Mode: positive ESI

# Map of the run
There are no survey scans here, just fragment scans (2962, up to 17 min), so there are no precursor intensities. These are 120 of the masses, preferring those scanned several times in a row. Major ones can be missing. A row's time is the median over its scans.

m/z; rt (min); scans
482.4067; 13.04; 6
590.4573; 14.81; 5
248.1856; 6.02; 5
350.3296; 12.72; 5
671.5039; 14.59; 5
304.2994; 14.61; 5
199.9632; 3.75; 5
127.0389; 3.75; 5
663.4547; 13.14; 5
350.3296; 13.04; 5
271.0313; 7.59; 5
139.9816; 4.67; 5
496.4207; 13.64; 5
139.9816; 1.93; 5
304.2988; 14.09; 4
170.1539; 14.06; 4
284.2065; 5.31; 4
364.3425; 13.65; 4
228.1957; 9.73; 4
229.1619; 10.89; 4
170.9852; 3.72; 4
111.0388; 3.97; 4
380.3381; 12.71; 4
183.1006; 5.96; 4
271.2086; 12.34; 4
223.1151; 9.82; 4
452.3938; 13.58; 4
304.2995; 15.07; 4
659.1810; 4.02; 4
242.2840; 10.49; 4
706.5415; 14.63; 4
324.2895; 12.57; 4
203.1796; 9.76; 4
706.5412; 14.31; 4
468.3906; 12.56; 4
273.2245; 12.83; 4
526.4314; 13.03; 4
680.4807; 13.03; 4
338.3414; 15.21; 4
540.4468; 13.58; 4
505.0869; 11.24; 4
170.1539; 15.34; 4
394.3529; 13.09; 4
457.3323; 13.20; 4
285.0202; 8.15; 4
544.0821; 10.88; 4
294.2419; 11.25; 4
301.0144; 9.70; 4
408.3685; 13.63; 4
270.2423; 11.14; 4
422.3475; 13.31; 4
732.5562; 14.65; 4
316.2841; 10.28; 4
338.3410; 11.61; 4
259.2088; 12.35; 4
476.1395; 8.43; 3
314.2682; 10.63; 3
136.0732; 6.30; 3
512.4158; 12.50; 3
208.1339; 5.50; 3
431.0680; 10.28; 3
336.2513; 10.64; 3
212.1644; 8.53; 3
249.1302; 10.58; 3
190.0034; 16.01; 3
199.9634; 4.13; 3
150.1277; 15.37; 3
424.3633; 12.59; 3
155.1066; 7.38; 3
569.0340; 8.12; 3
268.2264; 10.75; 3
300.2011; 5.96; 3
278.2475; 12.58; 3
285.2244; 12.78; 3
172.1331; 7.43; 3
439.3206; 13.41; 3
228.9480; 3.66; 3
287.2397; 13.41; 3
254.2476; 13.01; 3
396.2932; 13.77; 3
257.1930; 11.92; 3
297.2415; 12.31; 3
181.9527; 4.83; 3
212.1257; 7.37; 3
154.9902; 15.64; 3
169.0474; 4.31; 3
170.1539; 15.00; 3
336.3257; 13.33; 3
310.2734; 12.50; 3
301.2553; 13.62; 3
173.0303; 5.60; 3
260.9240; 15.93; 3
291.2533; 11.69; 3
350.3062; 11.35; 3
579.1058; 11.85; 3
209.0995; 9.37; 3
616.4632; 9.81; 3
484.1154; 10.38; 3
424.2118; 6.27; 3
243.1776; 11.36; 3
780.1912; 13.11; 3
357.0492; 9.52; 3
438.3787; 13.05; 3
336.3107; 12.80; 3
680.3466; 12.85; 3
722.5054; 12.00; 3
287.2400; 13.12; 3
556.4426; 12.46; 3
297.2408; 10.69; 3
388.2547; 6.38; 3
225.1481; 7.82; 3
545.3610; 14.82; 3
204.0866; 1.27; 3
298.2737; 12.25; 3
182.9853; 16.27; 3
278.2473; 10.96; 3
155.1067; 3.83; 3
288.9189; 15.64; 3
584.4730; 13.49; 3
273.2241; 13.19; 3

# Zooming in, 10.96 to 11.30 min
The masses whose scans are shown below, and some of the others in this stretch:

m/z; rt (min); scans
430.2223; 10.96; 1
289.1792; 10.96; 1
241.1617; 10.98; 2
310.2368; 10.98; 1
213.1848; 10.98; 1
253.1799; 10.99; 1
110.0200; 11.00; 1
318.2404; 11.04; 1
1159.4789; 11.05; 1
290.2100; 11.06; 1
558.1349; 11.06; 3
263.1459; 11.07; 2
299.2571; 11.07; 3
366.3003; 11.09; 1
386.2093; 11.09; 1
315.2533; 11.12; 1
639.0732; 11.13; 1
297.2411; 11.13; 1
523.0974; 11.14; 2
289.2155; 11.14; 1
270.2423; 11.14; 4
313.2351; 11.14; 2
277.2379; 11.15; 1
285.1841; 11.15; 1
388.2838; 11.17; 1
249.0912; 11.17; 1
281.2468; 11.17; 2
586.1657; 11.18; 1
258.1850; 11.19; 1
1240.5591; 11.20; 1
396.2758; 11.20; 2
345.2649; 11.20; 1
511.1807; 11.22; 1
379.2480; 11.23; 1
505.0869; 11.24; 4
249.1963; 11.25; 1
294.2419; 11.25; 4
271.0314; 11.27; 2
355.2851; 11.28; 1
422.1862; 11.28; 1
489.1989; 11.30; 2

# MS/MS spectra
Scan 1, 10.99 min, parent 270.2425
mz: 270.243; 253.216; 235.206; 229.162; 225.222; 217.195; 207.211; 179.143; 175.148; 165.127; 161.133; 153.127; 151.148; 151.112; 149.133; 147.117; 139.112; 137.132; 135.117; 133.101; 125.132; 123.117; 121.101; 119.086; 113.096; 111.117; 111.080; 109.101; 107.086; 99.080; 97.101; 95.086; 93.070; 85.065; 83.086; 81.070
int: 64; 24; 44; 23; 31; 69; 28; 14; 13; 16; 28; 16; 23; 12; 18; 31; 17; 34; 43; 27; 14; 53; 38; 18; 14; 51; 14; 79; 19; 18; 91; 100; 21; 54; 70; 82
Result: The ion is C16H32NO2+.
Peak formulas, by exact mass:
81.070 C6H9+
83.086 C6H11+
85.065 C5H9O+
93.070 C7H9+
95.086 C7H11+
97.101 C7H13+
99.080 C6H11O+
107.086 C8H11+
109.101 C8H13+
111.080 C7H11O+
111.117 C8H15+
113.096 C7H13O+
119.086 C9H11+
121.101 C9H13+
123.117 C9H15+
125.132 C9H17+
133.101 C10H13+
135.117 C10H15+
137.132 C10H17+
139.112 C9H15O+
147.117 C11H15+
151.148 C11H19+
153.127 C10H17O+
175.148 C13H19+
207.211 C15H27+
217.195 C16H25+
225.222 C15H29O+
235.206 C16H27O+
253.216 C16H29O2+
270.243 precursor

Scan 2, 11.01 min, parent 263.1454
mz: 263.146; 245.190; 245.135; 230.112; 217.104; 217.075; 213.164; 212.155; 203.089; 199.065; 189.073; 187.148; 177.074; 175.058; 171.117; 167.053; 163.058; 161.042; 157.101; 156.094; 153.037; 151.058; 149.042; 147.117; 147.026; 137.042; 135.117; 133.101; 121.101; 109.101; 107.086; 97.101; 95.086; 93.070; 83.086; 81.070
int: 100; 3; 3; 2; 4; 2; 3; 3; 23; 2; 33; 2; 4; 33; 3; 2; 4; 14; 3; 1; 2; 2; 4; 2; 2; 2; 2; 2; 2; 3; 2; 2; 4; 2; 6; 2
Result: Likely formula C16H22OS ([M+H]+, ion C16H23OS+).
Structure candidates for C16H22OS [M+H]+, most likely first:
CC1(C)CCCC2(C)c3ccccc3S(=O)CC12 (in silico) 0.11
something else 0.89
Peak formulas, by exact mass:
81.070 C6H9+
83.086 C6H11+
93.070 C7H9+
95.086 C7H11+
97.101 C7H13+
107.086 C8H11+
109.101 C8H13+
121.101 C9H13+
133.101 C10H13+
135.117 C10H15+
137.042 C8H9S+
147.026 C9H7S+
147.117 C11H15+
149.042 C9H9S+
151.058 C9H11S+
153.037 C8H9OS+
157.101 C12H13+
161.042 C10H9S+
163.058 C10H11S+
167.053 C9H11OS+
171.117 C13H15+
175.058 C11H11S+
177.074 C11H13S+
187.148 C14H19+
189.073 C12H13S+
203.089 C13H15S+
213.164 C16H21+
217.104 C14H17S+
245.135 C16H21S+
263.146 precursor

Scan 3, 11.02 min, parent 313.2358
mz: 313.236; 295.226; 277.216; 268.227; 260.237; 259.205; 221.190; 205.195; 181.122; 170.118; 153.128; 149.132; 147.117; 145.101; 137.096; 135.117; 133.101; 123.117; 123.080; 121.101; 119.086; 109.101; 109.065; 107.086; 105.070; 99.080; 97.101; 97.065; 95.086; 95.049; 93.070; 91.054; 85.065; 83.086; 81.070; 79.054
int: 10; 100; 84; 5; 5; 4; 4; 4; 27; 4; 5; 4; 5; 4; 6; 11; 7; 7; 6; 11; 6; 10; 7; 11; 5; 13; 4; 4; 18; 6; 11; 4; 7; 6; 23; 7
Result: Likely formula C18H32O4 ([M+H]+, ion C18H33O4+).
Peak formulas, by exact mass:
79.054 C6H7+
81.070 C6H9+
83.086 C6H11+
85.065 C5H9O+
91.054 C7H7+
93.070 C7H9+
95.049 C6H7O+
95.086 C7H11+
99.080 C6H11O+
105.070 C8H9+
107.086 C8H11+
109.065 C7H9O+
109.101 C8H13+
119.086 C9H11+
121.101 C9H13+
123.080 C8H11O+
123.117 C9H15+
133.101 C10H13+
135.117 C10H15+
137.096 C9H13O+
147.117 C11H15+
149.132 C11H17+
153.128 C10H17O+
181.122 C11H17O2+
205.195 C15H25+
259.205 C18H27O+
277.216 C18H29O2+
295.226 C18H31O3+
313.236 precursor

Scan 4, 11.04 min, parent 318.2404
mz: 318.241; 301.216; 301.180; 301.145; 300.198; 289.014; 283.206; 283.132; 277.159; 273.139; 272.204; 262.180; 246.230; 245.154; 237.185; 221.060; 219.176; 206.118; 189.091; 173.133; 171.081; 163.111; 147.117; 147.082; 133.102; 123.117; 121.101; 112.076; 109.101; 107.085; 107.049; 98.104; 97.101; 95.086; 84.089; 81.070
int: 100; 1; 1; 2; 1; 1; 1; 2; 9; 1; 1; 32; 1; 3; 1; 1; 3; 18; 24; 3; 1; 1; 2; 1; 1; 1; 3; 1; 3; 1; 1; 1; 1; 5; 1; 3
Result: By mass alone: 121.101 C9H13+, 109.101 C8H13+, 95.086 C7H11+, 81.070 C6H9+.

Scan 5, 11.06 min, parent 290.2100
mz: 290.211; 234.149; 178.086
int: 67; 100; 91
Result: Likely formula C18H27NO2 ([M+H]+, ion C18H28NO2+).
Structure candidates for C18H27NO2 [M+H]+, most likely first:
1-(3,5-ditert-butyl-4-hydroxyphenyl)pyrrolidin-2-one, CC(C)(C)c1cc(N2CCCC2=O)cc(C(C)(C)C)c1O 0.13
something else 0.87
Peak formulas, by exact mass:
178.086 C10H12NO2+
234.149 C14H20NO2+
290.211 precursor

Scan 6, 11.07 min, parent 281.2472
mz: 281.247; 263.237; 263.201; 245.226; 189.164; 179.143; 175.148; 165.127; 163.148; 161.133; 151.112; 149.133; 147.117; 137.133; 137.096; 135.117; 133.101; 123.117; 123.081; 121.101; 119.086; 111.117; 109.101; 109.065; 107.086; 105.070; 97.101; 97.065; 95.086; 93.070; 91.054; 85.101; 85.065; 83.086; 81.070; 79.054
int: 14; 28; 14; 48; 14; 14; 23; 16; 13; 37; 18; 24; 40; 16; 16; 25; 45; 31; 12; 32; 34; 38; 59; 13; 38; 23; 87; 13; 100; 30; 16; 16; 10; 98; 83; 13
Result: The ion is C18H33O2+. Class: Fatty Acyls.
Peak formulas, by exact mass:
79.054 C6H7+
81.070 C6H9+
83.086 C6H11+
85.065 C5H9O+
85.101 C6H13+
91.054 C7H7+
93.070 C7H9+
95.086 C7H11+
97.065 C6H9O+
97.101 C7H13+
105.070 C8H9+
107.086 C8H11+
109.065 C7H9O+
109.101 C8H13+
111.117 C8H15+
119.086 C9H11+
121.101 C9H13+
123.081 C8H11O+
123.117 C9H15+
133.101 C10H13+
135.117 C10H15+
137.096 C9H13O+
137.133 C10H17+
147.117 C11H15+
149.133 C11H17+
151.112 C10H15O+
163.148 C12H19+
165.127 C11H17O+
179.143 C12H19O+
245.226 C18H29+
263.237 C18H31O+
281.247 precursor

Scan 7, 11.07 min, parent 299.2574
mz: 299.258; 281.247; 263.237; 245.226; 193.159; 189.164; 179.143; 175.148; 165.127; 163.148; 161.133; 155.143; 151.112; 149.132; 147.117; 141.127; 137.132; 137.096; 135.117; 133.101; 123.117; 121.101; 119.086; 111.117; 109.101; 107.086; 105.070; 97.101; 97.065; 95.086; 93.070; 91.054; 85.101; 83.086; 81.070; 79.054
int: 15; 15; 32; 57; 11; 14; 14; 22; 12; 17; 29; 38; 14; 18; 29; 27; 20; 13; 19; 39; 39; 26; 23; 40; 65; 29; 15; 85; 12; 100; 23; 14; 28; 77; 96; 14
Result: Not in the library, but it fragments like FA 18:2 offset by +18.0106 = +H2O. Ion formula C18H35O3+. Reads as water added: a hydrated form, or a less dehydrated ion of the same compound. The formula is firmer than the structure.
Peak formulas, by exact mass:
81.070 C6H9+
83.086 C6H11+
85.101 C6H13+
91.054 C7H7+
93.070 C7H9+
95.086 C7H11+
97.065 C6H9O+
97.101 C7H13+
105.070 C8H9+
107.086 C8H11+
109.101 C8H13+
111.117 C8H15+
119.086 C9H11+
121.101 C9H13+
123.117 C9H15+
133.101 C10H13+
135.117 C10H15+
137.096 C9H13O+
137.132 C10H17+
141.127 C9H17O+
147.117 C11H15+
149.132 C11H17+
151.112 C10H15O+
155.143 C10H19O+
161.133 C12H17+
163.148 C12H19+
245.226 C18H29+
263.237 C18H31O+
281.247 C18H33O2+
299.258 precursor

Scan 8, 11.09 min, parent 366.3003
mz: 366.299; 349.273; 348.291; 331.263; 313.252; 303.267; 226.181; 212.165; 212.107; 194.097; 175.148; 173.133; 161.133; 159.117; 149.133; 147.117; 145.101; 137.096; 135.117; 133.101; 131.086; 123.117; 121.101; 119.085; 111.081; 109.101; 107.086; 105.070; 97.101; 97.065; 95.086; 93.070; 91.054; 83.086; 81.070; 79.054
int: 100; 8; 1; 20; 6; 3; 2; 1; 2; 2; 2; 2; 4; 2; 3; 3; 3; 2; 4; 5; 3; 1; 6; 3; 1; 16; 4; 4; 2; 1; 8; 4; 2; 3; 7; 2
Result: The ion is C22H40NO3+.
Peak formulas, by exact mass:
79.054 C6H7+
81.070 C6H9+
83.086 C6H11+
91.054 C7H7+
93.070 C7H9+
95.086 C7H11+
97.065 C6H9O+
97.101 C7H13+
105.070 C8H9+
107.086 C8H11+
109.101 C8H13+
111.081 C7H11O+
119.085 C9H11+
121.101 C9H13+
123.117 C9H15+
131.086 C10H11+
133.101 C10H13+
135.117 C10H15+
137.096 C9H13O+
145.101 C11H13+
147.117 C11H15+
149.133 C11H17+
159.117 C12H15+
161.133 C12H17+
173.133 C13H17+
175.148 C13H19+
212.165 C12H22NO2+
226.181 C13H24NO2+
303.267 C21H35O+
313.252 C22H33O+
331.263 C22H35O2+
348.291 C22H38NO2+
349.273 C22H37O3+
366.299 precursor

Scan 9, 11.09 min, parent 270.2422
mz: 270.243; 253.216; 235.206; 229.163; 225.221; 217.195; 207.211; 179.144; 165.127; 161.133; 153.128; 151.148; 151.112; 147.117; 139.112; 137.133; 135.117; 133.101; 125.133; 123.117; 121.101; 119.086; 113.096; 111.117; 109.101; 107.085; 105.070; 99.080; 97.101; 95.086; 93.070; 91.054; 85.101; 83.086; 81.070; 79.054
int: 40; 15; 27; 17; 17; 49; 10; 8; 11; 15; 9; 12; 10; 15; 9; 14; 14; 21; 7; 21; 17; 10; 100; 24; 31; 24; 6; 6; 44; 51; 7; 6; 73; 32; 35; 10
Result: The ion is C16H32NO2+.
Peak formulas, by exact mass:
79.054 C6H7+
81.070 C6H9+
83.086 C6H11+
85.101 C6H13+
91.054 C7H7+
93.070 C7H9+
95.086 C7H11+
97.101 C7H13+
99.080 C6H11O+
105.070 C8H9+
107.085 C8H11+
109.101 C8H13+
111.117 C8H15+
113.096 C7H13O+
119.086 C9H11+
121.101 C9H13+
123.117 C9H15+
125.133 C9H17+
133.101 C10H13+
135.117 C10H15+
137.133 C10H17+
139.112 C9H15O+
147.117 C11H15+
151.148 C11H19+
153.128 C10H17O+
207.211 C15H27+
217.195 C16H25+
225.221 C15H29O+
235.206 C16H27O+
253.216 C16H29O2+
270.243 precursor

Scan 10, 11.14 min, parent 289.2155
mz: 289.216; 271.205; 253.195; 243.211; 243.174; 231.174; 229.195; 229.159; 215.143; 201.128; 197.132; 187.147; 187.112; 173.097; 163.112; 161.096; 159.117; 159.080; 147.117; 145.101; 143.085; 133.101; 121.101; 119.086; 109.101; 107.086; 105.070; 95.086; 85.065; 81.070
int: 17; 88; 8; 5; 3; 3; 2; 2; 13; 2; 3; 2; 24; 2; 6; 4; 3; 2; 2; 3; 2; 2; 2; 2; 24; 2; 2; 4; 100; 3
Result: The ion is C19H29O2+.
Peak formulas, by exact mass:
85.065 C5H9O+
109.101 C8H13+
161.096 C11H13O+
163.112 C11H15O+
187.112 C13H15O+
215.143 C15H19O+
243.211 C18H27+
253.195 C19H25+
271.205 C19H27O+
289.216 precursor

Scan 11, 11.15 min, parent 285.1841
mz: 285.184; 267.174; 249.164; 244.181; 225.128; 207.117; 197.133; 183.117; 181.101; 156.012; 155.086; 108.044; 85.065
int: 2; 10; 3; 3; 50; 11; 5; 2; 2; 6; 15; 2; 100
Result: The ion is C19H25O2+.
Peak formulas, by exact mass:
85.065 C5H9O+
155.086 C12H11+
197.133 C15H17+
207.117 C16H15+
225.128 C16H17O+
267.174 C19H23O+
285.184 precursor

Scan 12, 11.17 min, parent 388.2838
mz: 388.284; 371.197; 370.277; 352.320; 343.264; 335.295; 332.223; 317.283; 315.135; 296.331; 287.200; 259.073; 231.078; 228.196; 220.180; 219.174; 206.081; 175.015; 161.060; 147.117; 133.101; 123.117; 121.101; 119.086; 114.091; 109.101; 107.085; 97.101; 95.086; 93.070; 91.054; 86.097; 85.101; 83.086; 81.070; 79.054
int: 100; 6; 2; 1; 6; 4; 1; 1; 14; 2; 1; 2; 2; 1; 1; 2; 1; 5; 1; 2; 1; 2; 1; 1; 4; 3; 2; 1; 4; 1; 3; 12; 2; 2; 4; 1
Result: Ion formula probably C22H39NNaO3+. This ion alone may not settle the call.
Peak formulas, by exact mass:
81.070 C6H9+
83.086 C6H11+
85.101 C6H13+
86.097 C5H12N+
91.054 C7H7+
93.070 C7H9+
95.086 C7H11+
97.101 C7H13+
107.085 C8H11+
109.101 C8H13+
114.091 C6H12NO+
119.086 C9H11+
121.101 C9H13+
123.117 C9H15+
133.101 C10H13+
147.117 C11H15+
161.060 C10H9O2+
219.174 C15H23O+
287.200 C19H27O2+
335.295 C22H39O2+
388.284 precursor

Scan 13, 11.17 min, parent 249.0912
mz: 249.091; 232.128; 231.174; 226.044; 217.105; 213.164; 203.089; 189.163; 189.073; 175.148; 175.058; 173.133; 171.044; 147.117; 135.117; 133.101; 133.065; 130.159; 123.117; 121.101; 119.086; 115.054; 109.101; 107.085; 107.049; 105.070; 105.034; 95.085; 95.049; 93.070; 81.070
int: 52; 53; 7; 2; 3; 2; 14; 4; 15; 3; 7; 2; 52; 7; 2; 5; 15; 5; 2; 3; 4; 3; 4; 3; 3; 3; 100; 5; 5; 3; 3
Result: Likely formula C17H12O2 ([M+H]+, ion C17H13O2+).
Peak formulas, by exact mass:
95.049 C6H7O+
105.034 C7H5O+
133.065 C9H9O+
171.044 C11H7O2+
249.091 precursor

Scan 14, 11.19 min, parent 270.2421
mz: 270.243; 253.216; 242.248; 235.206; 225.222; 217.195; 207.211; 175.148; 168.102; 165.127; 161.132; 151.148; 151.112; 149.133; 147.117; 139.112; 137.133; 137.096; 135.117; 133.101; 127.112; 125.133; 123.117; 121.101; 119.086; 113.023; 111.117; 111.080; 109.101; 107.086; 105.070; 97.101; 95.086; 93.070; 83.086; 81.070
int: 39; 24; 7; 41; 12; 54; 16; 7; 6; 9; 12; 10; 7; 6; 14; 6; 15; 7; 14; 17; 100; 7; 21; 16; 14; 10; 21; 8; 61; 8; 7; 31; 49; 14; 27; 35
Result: The ion is C16H32NO2+.
Peak formulas, by exact mass:
81.070 C6H9+
83.086 C6H11+
93.070 C7H9+
95.086 C7H11+
97.101 C7H13+
105.070 C8H9+
107.086 C8H11+
109.101 C8H13+
111.080 C7H11O+
111.117 C8H15+
119.086 C9H11+
121.101 C9H13+
123.117 C9H15+
125.133 C9H17+
127.112 C8H15O+
133.101 C10H13+
135.117 C10H15+
137.096 C9H13O+
137.133 C10H17+
139.112 C9H15O+
147.117 C11H15+
151.148 C11H19+
175.148 C13H19+
207.211 C15H27+
217.195 C16H25+
225.222 C15H29O+
235.206 C16H27O+
242.248 C15H32NO+
253.216 C16H29O2+
270.243 precursor

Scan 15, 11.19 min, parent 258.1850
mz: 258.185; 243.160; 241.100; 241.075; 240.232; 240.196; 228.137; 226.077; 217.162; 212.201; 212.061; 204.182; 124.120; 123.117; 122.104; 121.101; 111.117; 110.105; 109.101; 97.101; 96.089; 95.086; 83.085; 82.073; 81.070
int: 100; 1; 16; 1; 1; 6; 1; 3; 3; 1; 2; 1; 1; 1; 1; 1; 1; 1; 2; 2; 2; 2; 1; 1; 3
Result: By mass alone: 123.117 C9H15+, 109.101 C8H13+, 97.101 C7H13+, 95.086 C7H11+, 83.085 C6H11+, 81.070 C6H9+.

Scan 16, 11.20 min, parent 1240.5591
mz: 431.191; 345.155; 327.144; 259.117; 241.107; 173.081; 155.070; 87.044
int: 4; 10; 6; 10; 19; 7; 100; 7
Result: Likely formula C56H86O29 ([M+NH4]+, ion C56H90NO29+). Class: Carboxylic acids and derivatives.
Structure candidates for C56H86O29 [M+NH4]+, most likely first:
CC(O)CC(=O)OC(C)CC(=O)OC(C)CC(=O)OC(C)CC(=O)OC(C)CC(=O)OC(C)CC(=O)OC(C)CC(=O)OC(C)CC(=O)OC(C)CC(=O)OC(C)CC(=O)OC(C)CC(=O)OC(C)CC(=O)OC(C)CC(=O)OC(C)CC(=O)O (in silico) 0.21
something else 0.79
Peak formulas, by exact mass:
87.044 C4H7O2+
155.070 C8H11O3+
173.081 C8H13O4+
241.107 C12H17O5+
259.117 C12H19O6+
327.144 C16H23O7+
345.155 C16H25O8+

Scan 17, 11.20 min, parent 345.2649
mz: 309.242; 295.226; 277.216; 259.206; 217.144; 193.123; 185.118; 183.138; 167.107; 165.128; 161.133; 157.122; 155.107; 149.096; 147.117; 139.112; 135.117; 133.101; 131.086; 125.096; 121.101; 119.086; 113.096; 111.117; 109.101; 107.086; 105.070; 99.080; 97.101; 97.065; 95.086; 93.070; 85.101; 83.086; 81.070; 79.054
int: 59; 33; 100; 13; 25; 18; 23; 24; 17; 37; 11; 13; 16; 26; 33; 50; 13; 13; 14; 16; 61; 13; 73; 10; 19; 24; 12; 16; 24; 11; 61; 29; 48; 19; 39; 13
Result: A weak lead: FA 18:1;O3 methyl ester, C19H36O5, [M+H]+.
Peak formulas, by exact mass:
79.054 C6H7+
81.070 C6H9+
83.086 C6H11+
85.101 C6H13+
93.070 C7H9+
95.086 C7H11+
97.065 C6H9O+
97.101 C7H13+
99.080 C6H11O+
105.070 C8H9+
107.086 C8H11+
109.101 C8H13+
111.117 C8H15+
113.096 C7H13O+
119.086 C9H11+
121.101 C9H13+
125.096 C8H13O+
131.086 C10H11+
133.101 C10H13+
135.117 C10H15+
139.112 C9H15O+
147.117 C11H15+
149.096 C10H13O+
155.107 C9H15O2+
157.122 C9H17O2+
161.133 C12H17+
165.128 C11H17O+
167.107 C10H15O2+
183.138 C11H19O2+
185.118 C10H17O3+
217.144 C11H21O4+
259.206 C18H27O+
277.216 C18H29O2+
295.226 C18H31O3+
309.242 C19H33O3+

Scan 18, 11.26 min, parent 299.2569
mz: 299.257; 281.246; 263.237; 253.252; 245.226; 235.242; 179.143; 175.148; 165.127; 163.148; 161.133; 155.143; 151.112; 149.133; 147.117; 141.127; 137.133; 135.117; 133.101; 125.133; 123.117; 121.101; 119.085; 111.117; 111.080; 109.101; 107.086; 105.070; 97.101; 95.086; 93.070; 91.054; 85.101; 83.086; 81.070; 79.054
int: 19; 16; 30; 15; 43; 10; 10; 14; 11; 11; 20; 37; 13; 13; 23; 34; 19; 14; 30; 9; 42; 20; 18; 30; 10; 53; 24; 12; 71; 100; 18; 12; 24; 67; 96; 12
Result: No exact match. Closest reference: FA 18:2 ([M+H]+ 281.2475), shifted by +18.0106 (+H2O). That gives C18H35O3+. Likely change: water added: a hydrated form, or a less dehydrated ion of the same compound. The scaffold is a hypothesis.
Peak formulas, by exact mass:
81.070 C6H9+
83.086 C6H11+
85.101 C6H13+
91.054 C7H7+
93.070 C7H9+
95.086 C7H11+
97.101 C7H13+
105.070 C8H9+
107.086 C8H11+
109.101 C8H13+
111.080 C7H11O+
111.117 C8H15+
119.085 C9H11+
121.101 C9H13+
123.117 C9H15+
125.133 C9H17+
133.101 C10H13+
135.117 C10H15+
137.133 C10H17+
141.127 C9H17O+
147.117 C11H15+
149.133 C11H17+
151.112 C10H15O+
155.143 C10H19O+
161.133 C12H17+
163.148 C12H19+
245.226 C18H29+
263.237 C18H31O+
281.246 C18H33O2+
299.257 precursor

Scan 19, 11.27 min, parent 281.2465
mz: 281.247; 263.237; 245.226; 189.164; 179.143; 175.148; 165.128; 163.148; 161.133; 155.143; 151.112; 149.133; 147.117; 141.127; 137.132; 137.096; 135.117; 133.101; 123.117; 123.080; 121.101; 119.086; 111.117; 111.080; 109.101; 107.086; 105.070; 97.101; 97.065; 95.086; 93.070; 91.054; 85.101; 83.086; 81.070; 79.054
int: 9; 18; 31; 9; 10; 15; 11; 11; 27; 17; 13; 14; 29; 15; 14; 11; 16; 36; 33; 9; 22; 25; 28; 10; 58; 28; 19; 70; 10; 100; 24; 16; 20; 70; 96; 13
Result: The ion is C18H33O2+.
Peak formulas, by exact mass:
79.054 C6H7+
81.070 C6H9+
83.086 C6H11+
85.101 C6H13+
91.054 C7H7+
93.070 C7H9+
95.086 C7H11+
97.065 C6H9O+
97.101 C7H13+
105.070 C8H9+
107.086 C8H11+
109.101 C8H13+
111.080 C7H11O+
111.117 C8H15+
119.086 C9H11+
121.101 C9H13+
123.080 C8H11O+
123.117 C9H15+
133.101 C10H13+
135.117 C10H15+
137.096 C9H13O+
137.132 C10H17+
141.127 C9H17O+
147.117 C11H15+
149.133 C11H17+
151.112 C10H15O+
155.143 C10H19O+
163.148 C12H19+
165.128 C11H17O+
179.143 C12H19O+
245.226 C18H29+
263.237 C18H31O+
281.247 precursor

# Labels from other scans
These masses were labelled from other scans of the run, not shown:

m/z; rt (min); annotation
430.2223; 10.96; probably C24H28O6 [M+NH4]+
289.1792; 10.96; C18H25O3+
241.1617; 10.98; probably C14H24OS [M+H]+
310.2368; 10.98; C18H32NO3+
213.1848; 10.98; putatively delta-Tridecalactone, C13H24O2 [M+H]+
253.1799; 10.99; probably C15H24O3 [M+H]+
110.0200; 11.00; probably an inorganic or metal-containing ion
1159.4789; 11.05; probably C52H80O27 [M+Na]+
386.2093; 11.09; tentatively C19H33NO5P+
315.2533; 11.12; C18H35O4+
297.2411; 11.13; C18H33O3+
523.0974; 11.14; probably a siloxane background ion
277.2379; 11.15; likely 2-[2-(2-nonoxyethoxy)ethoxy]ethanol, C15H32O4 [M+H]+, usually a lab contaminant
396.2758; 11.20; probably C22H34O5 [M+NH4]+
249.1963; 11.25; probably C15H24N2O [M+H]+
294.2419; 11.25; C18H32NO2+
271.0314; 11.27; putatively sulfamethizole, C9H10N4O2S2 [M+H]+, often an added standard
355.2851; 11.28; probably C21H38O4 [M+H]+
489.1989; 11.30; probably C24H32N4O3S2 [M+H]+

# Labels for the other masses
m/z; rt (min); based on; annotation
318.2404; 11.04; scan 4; unassigned
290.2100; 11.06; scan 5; probably C18H27NO2 [M+H]+
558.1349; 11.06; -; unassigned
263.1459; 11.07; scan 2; probably C16H22OS [M+H]+
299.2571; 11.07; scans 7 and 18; C18H35O3+
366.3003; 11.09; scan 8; C22H40NO3+
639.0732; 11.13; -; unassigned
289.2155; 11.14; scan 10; C19H29O2+
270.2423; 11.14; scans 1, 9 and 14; C16H32NO2+
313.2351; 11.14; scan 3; probably C18H32O4 [M+H]+
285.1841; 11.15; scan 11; C19H25O2+
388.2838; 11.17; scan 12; tentatively C22H39NNaO3+
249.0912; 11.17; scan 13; probably C17H12O2 [M+H]+
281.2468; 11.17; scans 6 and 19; C18H33O2+
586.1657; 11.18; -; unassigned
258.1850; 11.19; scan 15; unassigned
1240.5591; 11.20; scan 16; probably C56H86O29 [M+NH4]+
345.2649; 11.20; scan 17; tentatively FA 18:1;O3 methyl ester, C19H36O5 [M+H]+
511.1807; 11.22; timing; probably [M+Na]+ of the molecule that gives 489.1989 (C24H32N4O3S2)
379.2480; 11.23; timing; probably [M+H]+ of the molecule that gives 396.2758 (C22H34O5)
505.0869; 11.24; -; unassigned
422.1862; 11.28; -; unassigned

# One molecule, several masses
- At 11.20 min, 2 masses probably come from one molecule, C22H34O5: 396.2758 [M+NH4]+ and 379.2480 [M+H]+.
- At 11.30 min, 2 masses probably come from one molecule, C24H32N4O3S2: 489.1989 [M+H]+ and 511.1807 [M+Na]+.